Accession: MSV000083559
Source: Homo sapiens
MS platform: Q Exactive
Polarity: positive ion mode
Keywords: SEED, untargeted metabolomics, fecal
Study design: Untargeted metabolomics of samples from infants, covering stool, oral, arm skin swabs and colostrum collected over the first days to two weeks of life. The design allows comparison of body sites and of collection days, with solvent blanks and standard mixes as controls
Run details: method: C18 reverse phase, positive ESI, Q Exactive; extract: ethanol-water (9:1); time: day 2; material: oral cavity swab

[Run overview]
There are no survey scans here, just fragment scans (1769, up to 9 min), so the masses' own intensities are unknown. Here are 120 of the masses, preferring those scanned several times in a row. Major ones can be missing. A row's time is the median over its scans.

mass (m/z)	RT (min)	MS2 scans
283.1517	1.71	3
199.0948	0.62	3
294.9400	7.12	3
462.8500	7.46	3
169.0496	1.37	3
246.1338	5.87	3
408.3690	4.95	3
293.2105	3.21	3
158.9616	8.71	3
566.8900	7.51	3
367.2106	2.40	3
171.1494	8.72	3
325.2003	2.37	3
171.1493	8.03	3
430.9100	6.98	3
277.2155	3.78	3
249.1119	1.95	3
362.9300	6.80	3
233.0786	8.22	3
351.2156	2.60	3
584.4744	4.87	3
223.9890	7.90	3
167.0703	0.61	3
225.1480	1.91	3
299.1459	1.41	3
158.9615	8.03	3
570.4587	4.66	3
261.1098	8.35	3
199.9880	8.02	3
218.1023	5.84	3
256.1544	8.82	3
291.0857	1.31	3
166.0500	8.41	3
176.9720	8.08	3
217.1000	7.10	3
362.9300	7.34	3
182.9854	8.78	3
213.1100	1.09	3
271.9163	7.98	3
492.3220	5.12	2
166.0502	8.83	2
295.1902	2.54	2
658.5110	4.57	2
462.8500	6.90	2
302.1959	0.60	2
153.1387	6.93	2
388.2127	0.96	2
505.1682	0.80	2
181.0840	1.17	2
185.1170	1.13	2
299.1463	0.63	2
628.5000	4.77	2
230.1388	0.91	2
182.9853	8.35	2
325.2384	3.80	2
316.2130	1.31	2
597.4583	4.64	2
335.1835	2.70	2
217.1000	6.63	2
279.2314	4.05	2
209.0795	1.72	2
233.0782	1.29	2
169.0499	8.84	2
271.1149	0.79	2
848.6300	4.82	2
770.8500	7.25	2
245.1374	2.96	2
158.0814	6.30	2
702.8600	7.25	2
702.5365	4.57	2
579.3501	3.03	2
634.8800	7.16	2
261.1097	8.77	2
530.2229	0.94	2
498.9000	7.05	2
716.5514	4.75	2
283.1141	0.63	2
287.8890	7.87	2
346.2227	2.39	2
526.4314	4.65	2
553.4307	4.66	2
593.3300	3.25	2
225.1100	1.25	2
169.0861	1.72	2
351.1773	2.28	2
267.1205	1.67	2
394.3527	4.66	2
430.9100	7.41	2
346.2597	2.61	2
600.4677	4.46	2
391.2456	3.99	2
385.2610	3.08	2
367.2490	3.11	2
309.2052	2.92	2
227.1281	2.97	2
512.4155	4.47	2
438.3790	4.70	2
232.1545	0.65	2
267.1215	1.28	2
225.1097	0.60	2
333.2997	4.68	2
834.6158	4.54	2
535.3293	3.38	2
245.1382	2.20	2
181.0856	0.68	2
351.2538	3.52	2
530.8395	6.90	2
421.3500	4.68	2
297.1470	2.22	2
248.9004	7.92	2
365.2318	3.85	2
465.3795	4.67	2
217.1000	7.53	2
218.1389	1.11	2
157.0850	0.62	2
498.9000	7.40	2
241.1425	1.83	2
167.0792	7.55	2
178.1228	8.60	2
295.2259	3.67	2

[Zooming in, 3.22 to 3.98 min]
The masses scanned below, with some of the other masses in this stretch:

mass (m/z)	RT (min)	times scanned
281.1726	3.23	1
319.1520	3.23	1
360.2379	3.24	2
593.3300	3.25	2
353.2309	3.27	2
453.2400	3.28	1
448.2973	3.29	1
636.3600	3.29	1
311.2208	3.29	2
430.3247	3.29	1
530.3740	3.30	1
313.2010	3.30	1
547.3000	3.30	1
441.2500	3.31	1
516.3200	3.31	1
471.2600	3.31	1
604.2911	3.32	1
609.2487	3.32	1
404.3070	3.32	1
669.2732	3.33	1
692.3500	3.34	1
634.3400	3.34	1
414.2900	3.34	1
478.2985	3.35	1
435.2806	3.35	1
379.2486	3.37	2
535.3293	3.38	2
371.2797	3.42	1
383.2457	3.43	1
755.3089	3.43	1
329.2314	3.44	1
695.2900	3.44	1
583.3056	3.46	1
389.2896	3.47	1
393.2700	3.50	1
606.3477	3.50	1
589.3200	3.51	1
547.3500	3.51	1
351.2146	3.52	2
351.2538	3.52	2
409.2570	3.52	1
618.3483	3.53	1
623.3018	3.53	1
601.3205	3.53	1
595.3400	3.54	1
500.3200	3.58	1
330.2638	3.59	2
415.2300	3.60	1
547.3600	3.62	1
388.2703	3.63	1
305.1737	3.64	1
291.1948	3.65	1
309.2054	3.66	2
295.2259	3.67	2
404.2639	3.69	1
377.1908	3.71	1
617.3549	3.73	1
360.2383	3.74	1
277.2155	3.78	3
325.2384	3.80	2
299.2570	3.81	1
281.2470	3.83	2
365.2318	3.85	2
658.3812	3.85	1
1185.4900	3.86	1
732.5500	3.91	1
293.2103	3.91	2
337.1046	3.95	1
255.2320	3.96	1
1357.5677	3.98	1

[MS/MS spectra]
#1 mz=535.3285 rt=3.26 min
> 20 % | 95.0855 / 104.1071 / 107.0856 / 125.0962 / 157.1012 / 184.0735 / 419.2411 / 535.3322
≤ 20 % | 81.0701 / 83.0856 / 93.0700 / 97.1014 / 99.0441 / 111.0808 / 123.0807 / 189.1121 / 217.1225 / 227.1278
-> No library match. No formula scored well. Small ions: 157.1012 C12H13+, 107.0856 C8H11+, 104.1071 C5H14NO+, 97.1014 C7H13+, 95.0855 C7H11+, 93.0700 C7H9+, 83.0856 C6H11+, 81.0701 C6H9+.

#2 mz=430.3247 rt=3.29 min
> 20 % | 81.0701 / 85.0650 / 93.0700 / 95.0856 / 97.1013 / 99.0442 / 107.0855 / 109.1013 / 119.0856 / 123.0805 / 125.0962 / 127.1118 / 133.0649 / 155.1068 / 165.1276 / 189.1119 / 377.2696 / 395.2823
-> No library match. No formula scored well. Small ions: 119.0856 C9H11+, 109.1013 C8H13+, 107.0855 C8H11+, 97.1013 C7H13+, 95.0856 C7H11+, 93.0700 C7H9+, 81.0701 C6H9+.

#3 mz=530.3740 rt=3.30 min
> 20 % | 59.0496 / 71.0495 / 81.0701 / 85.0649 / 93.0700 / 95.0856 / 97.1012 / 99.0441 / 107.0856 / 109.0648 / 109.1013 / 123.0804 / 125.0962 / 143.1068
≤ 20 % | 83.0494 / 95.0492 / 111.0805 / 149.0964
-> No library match. No formula scored well. Small ions: 109.1013 C8H13+, 107.0856 C8H11+, 97.1012 C7H13+, 95.0856 C7H11+, 93.0700 C7H9+, 81.0701 C6H9+, 59.0496 C3H7O+.

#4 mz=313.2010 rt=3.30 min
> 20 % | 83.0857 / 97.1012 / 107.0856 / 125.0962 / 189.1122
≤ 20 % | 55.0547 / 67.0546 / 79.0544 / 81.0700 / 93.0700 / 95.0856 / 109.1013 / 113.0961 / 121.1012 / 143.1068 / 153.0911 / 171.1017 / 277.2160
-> Tentative composition C17H29O5+. Confidence 0.88.
Peaks:
189.1122 C9H17O4+
171.1017 C9H15O3+
153.0911 C9H13O2+
143.1068 C8H15O2+
125.0962 C8H13O+
121.1012 C9H13+
113.0961 C7H13O+
109.1013 C8H13+
107.0856 C8H11+
97.1012 C7H13+
95.0856 C7H11+
93.0700 C7H9+
83.0857 C6H11+
81.0700 C6H9+
79.0544 C6H7+
67.0546 C5H7+
55.0547 C4H7+

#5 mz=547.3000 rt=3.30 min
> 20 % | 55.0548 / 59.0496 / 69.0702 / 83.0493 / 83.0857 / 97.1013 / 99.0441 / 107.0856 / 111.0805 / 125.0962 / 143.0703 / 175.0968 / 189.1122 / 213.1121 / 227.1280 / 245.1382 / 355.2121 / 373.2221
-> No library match. No formula scored well. Small ions: 107.0856 C8H11+, 97.1013 C7H13+, 83.0857 C6H11+, 69.0702 C5H9+, 59.0496 C3H7O+, 55.0548 C4H7+.

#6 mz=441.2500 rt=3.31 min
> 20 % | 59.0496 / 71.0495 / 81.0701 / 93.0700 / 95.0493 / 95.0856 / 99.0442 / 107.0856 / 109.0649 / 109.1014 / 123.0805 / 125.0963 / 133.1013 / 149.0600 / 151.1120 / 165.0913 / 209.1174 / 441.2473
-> Tentative composition C23H37O8+. Confidence 0.56.
Peaks:
441.2473 precursor
209.1174 C12H17O3+
165.0913 C10H13O2+
151.1120 C10H15O+
149.0600 C9H9O2+
133.1013 C10H13+
125.0963 C8H13O+
123.0805 C8H11O+
109.1014 C8H13+
109.0649 C7H9O+
107.0856 C8H11+
99.0442 C5H7O2+
95.0856 C7H11+
95.0493 C6H7O+
93.0700 C7H9+
81.0701 C6H9+
71.0495 C4H7O+
59.0496 C3H7O+

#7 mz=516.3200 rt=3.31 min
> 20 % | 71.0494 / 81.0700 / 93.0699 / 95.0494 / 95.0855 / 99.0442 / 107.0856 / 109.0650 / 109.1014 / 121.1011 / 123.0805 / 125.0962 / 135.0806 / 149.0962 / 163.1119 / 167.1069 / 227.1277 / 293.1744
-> Tentative composition C26H46NO9+. Confidence 0.51.
Chance of each structure for C26H42O9 [M+NH4]+:
Pseudomonic acid D, CC(=CC(=O)OCCCCC=CCCC(=O)O)CC1OCC(CC2OC2C(C)C(C)O)C(O)C1O, p=0.43
none of these, p=0.57
Peaks:
293.1744 C17H25O4+
227.1277 C12H19O4+
167.1069 C10H15O2+
163.1119 C11H15O+
149.0962 C10H13O+
135.0806 C9H11O+
125.0962 C8H13O+
123.0805 C8H11O+
121.1011 C9H13+
109.1014 C8H13+
109.0650 C7H9O+
107.0856 C8H11+
99.0442 C5H7O2+
95.0855 C7H11+
95.0494 C6H7O+
93.0699 C7H9+
81.0700 C6H9+
71.0494 C4H7O+

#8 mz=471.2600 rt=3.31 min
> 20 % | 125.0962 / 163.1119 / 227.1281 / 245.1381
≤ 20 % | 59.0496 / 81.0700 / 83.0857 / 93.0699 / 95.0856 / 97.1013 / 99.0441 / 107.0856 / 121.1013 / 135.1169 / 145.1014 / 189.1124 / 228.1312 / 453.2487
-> Ion C24H39O9+, likely [M+H]+ of C24H38O9; structure open. Confidence 0.83.
Peaks:
453.2487 C24H37O8+
245.1381 C12H21O5+
227.1281 C12H19O4+
189.1124 C9H17O4+
163.1119 C11H15O+
145.1014 C11H13+
135.1169 C10H15+
125.0962 C8H13O+
121.1013 C9H13+
107.0856 C8H11+
99.0441 C5H7O2+
97.1013 C7H13+
95.0856 C7H11+
93.0699 C7H9+
83.0857 C6H11+
81.0700 C6H9+
59.0496 C3H7O+

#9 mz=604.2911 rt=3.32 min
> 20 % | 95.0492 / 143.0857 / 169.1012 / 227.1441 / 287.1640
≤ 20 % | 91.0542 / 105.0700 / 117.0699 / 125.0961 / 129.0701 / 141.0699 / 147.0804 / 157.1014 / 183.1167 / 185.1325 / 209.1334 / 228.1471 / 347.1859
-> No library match. Tentative formulas, best first: C35H42NO8+, score 0.14. Small ions: 169.1012 C13H13+, 157.1014 C12H13+, 143.0857 C11H11+, 141.0699 C11H9+, 129.0701 C10H9+, 117.0699 C9H9+, 105.0700 C8H9+, 91.0542 C7H7+.

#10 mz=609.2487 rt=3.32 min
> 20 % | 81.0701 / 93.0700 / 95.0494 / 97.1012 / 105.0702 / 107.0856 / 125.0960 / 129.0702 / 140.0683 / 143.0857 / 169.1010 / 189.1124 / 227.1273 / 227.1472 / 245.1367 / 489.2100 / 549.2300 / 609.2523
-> Tentative composition C28H42NaO13+. This scan alone may not settle the call. Confidence 0.63.
Peaks:
609.2523 precursor
549.2300 C26H38NaO11+
245.1367 C10H22NaO5+
227.1273 C12H19O4+
189.1124 C9H17O4+
169.1010 C13H13+
143.0857 C11H11+
129.0702 C10H9+
125.0960 C8H13O+
107.0856 C8H11+
105.0702 C8H9+
97.1012 C7H13+
95.0494 C6H7O+
93.0700 C7H9+
81.0701 C6H9+

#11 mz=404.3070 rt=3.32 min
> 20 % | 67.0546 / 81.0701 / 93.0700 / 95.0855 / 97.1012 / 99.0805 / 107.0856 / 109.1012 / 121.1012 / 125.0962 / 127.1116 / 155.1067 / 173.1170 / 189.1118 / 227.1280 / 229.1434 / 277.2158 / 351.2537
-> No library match. No formula scored well. Small ions: 121.1012 C9H13+, 109.1012 C8H13+, 107.0856 C8H11+, 97.1012 C7H13+, 95.0855 C7H11+, 93.0700 C7H9+, 81.0701 C6H9+, 67.0546 C5H7+.

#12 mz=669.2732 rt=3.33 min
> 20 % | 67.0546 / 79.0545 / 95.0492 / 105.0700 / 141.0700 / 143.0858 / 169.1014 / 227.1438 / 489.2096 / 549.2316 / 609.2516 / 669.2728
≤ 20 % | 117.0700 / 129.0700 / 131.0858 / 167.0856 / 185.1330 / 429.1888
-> Ion C30H46NaO15+, likely [M+Na]+ of C30H46O15; structure open. This ion alone may not settle the call. Confidence 0.86.
Peaks:
669.2728 precursor
609.2516 C28H42NaO13+
489.2096 C24H34NaO9+
429.1888 C22H30NaO7+
227.1438 C16H19O+
185.1330 C14H17+
169.1014 C13H13+
167.0856 C13H11+
143.0858 C11H11+
141.0700 C11H9+
131.0858 C10H11+
129.0700 C10H9+
117.0700 C9H9+
105.0700 C8H9+
95.0492 C6H7O+
79.0545 C6H7+
67.0546 C5H7+

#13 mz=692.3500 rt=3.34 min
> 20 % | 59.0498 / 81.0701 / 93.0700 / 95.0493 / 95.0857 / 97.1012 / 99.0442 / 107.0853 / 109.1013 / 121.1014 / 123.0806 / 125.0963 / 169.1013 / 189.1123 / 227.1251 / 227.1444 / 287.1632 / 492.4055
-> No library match. No formula scored well. Small ions: 169.1013 C13H13+, 121.1014 C9H13+, 109.1013 C8H13+, 107.0853 C8H11+, 97.1012 C7H13+, 95.0857 C7H11+, 93.0700 C7H9+, 81.0701 C6H9+, 59.0498 C3H7O+.

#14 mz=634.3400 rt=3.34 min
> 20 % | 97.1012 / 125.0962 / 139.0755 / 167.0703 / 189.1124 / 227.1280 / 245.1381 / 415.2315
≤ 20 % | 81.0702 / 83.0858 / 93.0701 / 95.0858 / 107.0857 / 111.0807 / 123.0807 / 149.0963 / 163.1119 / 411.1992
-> Tentative composition C30H52NO13+. Confidence 0.69.
Peaks:
415.2315 C21H35O8+
411.1992 C21H31O8+
245.1381 C12H21O5+
227.1280 C12H19O4+
189.1124 C9H17O4+
167.0703 C9H11O3+
163.1119 C11H15O+
149.0963 C10H13O+
139.0755 C8H11O2+
125.0962 C8H13O+
123.0807 C8H11O+
111.0807 C7H11O+
107.0857 C8H11+
97.1012 C7H13+
95.0858 C7H11+
93.0701 C7H9+
83.0858 C6H11+
81.0702 C6H9+

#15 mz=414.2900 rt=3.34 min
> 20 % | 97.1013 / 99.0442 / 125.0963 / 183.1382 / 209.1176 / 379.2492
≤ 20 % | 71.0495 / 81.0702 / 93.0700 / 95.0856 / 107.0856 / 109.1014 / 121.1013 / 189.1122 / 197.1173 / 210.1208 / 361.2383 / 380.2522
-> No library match. No formula scored well. Small ions: 121.1013 C9H13+, 109.1014 C8H13+, 107.0856 C8H11+, 97.1013 C7H13+, 95.0856 C7H11+, 93.0700 C7H9+, 81.0702 C6H9+.

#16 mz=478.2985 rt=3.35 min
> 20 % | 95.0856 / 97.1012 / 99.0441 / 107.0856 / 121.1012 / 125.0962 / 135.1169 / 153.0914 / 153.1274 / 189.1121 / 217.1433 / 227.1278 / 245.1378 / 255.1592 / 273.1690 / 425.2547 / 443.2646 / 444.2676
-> Tentative composition C23H44NO9+.
Peaks:
443.2646 C23H39O8+
425.2547 C23H37O7+
273.1690 C14H25O5+
255.1592 C14H23O4+
245.1378 C12H21O5+
227.1278 C12H19O4+
217.1433 C11H21O4+
189.1121 C9H17O4+
153.1274 C10H17O+
153.0914 C9H13O2+
135.1169 C10H15+
125.0962 C8H13O+
121.1012 C9H13+
107.0856 C8H11+
99.0441 C5H7O2+
97.1012 C7H13+
95.0856 C7H11+

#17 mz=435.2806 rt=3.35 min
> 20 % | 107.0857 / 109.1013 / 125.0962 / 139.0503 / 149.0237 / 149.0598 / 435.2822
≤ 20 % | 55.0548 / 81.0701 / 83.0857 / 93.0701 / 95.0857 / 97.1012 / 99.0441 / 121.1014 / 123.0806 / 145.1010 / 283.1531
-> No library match. No formula scored well. Small ions: 145.1010 C11H13+, 121.1014 C9H13+, 109.1013 C8H13+, 107.0857 C8H11+, 97.1012 C7H13+, 95.0857 C7H11+, 93.0701 C7H9+, 83.0857 C6H11+, 81.0701 C6H9+, 55.0548 C4H7+.

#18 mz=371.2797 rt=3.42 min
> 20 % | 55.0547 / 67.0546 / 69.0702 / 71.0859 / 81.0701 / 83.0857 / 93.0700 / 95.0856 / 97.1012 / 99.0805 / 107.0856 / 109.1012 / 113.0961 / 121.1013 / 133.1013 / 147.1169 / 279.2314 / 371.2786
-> Composition C21H39O5+; not identified further. Confidence 0.99.
Peaks:
371.2786 precursor
279.2314 C18H31O2+
147.1169 C11H15+
133.1013 C10H13+
121.1013 C9H13+
113.0961 C7H13O+
109.1012 C8H13+
107.0856 C8H11+
99.0805 C6H11O+
97.1012 C7H13+
95.0856 C7H11+
93.0700 C7H9+
83.0857 C6H11+
81.0701 C6H9+
71.0859 C5H11+
69.0702 C5H9+
67.0546 C5H7+
55.0547 C4H7+

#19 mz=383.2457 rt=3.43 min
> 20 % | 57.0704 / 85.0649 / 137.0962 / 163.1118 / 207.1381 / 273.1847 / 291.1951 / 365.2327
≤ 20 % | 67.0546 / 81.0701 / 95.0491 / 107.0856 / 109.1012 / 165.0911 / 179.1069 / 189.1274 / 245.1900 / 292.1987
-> Tentatively the lipid MG 18:4;O2 (C21H34O6, [M+H]+). Confidence 0.56.
Peaks:
365.2327 C21H33O5+
291.1951 C18H27O3+
273.1847 C18H25O2+
245.1900 C17H25O+
207.1381 C13H19O2+
189.1274 C13H17O+
179.1069 C11H15O2+
165.0911 C10H13O2+
163.1118 C11H15O+
137.0962 C9H13O+
109.1012 C8H13+
107.0856 C8H11+
95.0491 C6H7O+
85.0649 C5H9O+
81.0701 C6H9+
67.0546 C5H7+
57.0704 C4H9+

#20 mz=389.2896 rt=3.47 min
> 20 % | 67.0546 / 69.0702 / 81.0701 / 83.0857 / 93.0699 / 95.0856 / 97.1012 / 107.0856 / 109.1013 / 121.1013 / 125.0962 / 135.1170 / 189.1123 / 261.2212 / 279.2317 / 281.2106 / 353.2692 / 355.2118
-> Tentatively the lipid MG 18:1;O2 (C21H40O6, [M+H]+). Confidence 0.51.
Peaks:
353.2692 C21H37O4+
279.2317 C18H31O2+
261.2212 C18H29O+
189.1123 C9H17O4+
135.1170 C10H15+
125.0962 C8H13O+
121.1013 C9H13+
109.1013 C8H13+
107.0856 C8H11+
97.1012 C7H13+
95.0856 C7H11+
93.0699 C7H9+
83.0857 C6H11+
81.0701 C6H9+
69.0702 C5H9+
67.0546 C5H7+

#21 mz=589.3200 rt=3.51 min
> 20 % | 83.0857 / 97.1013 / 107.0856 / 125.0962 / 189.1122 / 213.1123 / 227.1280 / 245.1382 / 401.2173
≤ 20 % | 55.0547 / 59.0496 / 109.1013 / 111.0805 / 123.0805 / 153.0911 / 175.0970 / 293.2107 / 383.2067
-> Composition C29H49O12+; not identified further. This ion alone may not settle the call. Confidence 0.91.
Peaks:
401.2173 C20H33O8+
383.2067 C20H31O7+
293.2107 C18H29O3+
245.1382 C12H21O5+
227.1280 C12H19O4+
213.1123 C11H17O4+
189.1122 C9H17O4+
175.0970 C8H15O4+
153.0911 C9H13O2+
125.0962 C8H13O+
123.0805 C8H11O+
111.0805 C7H11O+
109.1013 C8H13+
107.0856 C8H11+
97.1013 C7H13+
83.0857 C6H11+
59.0496 C3H7O+
55.0547 C4H7+

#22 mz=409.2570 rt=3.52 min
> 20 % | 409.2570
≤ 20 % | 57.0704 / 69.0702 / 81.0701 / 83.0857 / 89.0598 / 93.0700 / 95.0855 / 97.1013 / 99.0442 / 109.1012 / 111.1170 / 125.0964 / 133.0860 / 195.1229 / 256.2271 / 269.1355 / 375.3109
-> Ion C21H38NaO6+, likely [M+Na]+ of C21H38O6; structure open. This ion alone may not settle the call. Confidence 0.91.
Peaks:
409.2570 precursor
269.1355 C12H22NaO5+
195.1229 C8H19O5+
125.0964 C8H13O+
111.1170 C8H15+
109.1012 C8H13+
99.0442 C5H7O2+
97.1013 C7H13+
95.0855 C7H11+
93.0700 C7H9+
83.0857 C6H11+
81.0701 C6H9+
69.0702 C5H9+
57.0704 C4H9+

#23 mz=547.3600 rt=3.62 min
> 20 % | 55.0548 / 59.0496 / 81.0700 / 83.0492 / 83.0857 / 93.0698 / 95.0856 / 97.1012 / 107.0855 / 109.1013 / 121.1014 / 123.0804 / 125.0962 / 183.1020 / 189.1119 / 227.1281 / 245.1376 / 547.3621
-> Tentative composition C30H52NaO7+. This ion alone may not settle the call. Confidence 0.70.
Peaks:
547.3621 precursor
227.1281 C12H19O4+
189.1119 C9H17O4+
183.1020 C10H15O3+
125.0962 C8H13O+
123.0804 C8H11O+
121.1014 C9H13+
109.1013 C8H13+
107.0855 C8H11+
97.1012 C7H13+
95.0856 C7H11+
93.0698 C7H9+
83.0857 C6H11+
83.0492 C5H7O+
81.0700 C6H9+
59.0496 C3H7O+
55.0548 C4H7+

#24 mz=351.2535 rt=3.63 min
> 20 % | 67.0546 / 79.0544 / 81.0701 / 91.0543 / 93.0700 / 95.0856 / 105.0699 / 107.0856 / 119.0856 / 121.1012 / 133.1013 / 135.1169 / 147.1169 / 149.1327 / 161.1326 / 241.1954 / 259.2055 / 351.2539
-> Ion C21H35O4+, likely [M+H]+ of C21H34O4; structure open. Confidence 0.93.
Peaks:
351.2539 precursor
259.2055 C18H27O+
241.1954 C18H25+
161.1326 C12H17+
149.1327 C11H17+
147.1169 C11H15+
135.1169 C10H15+
133.1013 C10H13+
121.1012 C9H13+
119.0856 C9H11+
107.0856 C8H11+
105.0699 C8H9+
95.0856 C7H11+
93.0700 C7H9+
91.0543 C7H7+
81.0701 C6H9+
79.0544 C6H7+
67.0546 C5H7+

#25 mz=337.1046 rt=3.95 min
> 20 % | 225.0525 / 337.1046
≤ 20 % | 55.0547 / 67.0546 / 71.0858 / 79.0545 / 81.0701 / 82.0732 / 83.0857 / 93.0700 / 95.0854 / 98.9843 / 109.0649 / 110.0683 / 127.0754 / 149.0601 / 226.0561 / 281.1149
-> Tentative composition C18H18NaO5+. Confidence 0.51.
Peaks:
337.1046 precursor
281.1149 C16H18NaO3+
225.0525 C12H10NaO3+
127.0754 C7H11O2+
109.0649 C7H9O+
95.0854 C7H11+
93.0700 C7H9+
83.0857 C6H11+
81.0701 C6H9+
79.0545 C6H7+
71.0858 C5H11+
67.0546 C5H7+
55.0547 C4H7+

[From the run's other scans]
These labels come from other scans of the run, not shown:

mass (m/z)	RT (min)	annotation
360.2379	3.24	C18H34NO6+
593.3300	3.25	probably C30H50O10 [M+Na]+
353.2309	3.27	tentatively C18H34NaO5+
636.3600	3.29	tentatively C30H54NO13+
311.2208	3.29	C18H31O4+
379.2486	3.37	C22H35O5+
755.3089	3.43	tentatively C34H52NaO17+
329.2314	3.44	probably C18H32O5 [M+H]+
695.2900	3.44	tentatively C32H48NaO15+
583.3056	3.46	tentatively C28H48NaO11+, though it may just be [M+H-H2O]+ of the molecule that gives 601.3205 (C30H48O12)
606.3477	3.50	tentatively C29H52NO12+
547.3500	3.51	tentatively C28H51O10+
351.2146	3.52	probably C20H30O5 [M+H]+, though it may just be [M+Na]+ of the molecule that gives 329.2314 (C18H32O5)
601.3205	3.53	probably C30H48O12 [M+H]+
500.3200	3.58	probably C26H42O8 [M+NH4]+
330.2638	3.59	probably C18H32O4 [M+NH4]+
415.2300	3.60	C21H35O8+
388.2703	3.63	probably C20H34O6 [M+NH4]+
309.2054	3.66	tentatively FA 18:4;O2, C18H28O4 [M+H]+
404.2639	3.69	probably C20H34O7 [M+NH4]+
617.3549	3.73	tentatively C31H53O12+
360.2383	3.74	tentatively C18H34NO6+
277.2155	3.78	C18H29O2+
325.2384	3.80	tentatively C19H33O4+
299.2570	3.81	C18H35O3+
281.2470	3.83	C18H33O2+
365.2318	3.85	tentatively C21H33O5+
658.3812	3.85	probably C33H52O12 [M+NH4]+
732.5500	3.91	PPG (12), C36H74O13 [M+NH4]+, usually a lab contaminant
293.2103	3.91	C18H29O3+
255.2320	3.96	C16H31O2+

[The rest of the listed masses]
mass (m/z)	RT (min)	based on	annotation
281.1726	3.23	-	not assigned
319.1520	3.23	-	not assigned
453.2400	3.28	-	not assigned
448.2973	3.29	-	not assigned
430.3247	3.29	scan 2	not assigned
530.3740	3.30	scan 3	not assigned
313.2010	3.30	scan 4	tentatively C17H29O5+
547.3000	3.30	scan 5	not assigned
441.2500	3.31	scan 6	tentatively C23H37O8+
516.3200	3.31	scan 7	tentatively C26H46NO9+
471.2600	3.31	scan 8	probably C24H38O9 [M+H]+
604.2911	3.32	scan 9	not assigned
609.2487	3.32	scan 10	tentatively C28H42NaO13+
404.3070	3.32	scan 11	not assigned
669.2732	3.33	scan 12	probably C30H46O15 [M+Na]+
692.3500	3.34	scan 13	not assigned
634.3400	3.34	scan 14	tentatively C30H52NO13+
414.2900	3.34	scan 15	not assigned
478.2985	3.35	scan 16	tentatively C23H44NO9+
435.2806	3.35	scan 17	not assigned
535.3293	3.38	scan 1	not assigned
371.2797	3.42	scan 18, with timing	probably [M+H-H2O]+ of the molecule that gives 389.2896 (tentatively MG 18:1;O2)
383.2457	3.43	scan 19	tentatively MG 18:4;O2, C21H34O6 [M+H]+
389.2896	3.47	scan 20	tentatively MG 18:1;O2, C21H40O6 [M+H]+
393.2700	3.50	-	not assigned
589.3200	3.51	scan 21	probably C29H49O12+
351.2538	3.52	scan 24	probably C21H34O4 [M+H]+
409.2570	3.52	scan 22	probably C21H38O6 [M+Na]+
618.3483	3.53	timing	probably [M+NH4]+ of the molecule that gives 601.3205 (C30H48O12)
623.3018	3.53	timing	probably [M+Na]+ of the molecule that gives 601.3205 (C30H48O12)
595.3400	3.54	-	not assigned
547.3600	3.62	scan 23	tentatively C30H52NaO7+
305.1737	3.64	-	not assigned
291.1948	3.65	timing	probably [M+H-H2O]+ of the molecule that gives 309.2054 (tentatively FA 18:4;O2)
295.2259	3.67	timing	probably [M+H-H2O]+ of the molecule that gives 330.2638 (C18H32O4)
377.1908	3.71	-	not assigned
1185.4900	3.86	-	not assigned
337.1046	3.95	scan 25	tentatively C18H18NaO5+
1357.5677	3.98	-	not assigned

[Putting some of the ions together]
- At 3.47 min, 2 masses probably come from one molecule, tentatively MG 18:1;O2 (C21H40O6): 389.2896 [M+H]+ and 371.2797 [M+H-H2O]+.
- At 3.53 min, 3 masses probably come from one molecule, C30H48O12: 601.3205 [M+H]+, 623.3018 [M+Na]+ and 618.3483 [M+NH4]+.
- At 3.59 min, 2 masses probably come from one molecule, C18H32O4: 330.2638 [M+NH4]+ and 295.2259 [M+H-H2O]+.
- At 3.66 min, 2 masses probably come from one molecule, tentatively FA 18:4;O2 (C18H28O4): 309.2054 [M+H]+ and 291.1948 [M+H-H2O]+.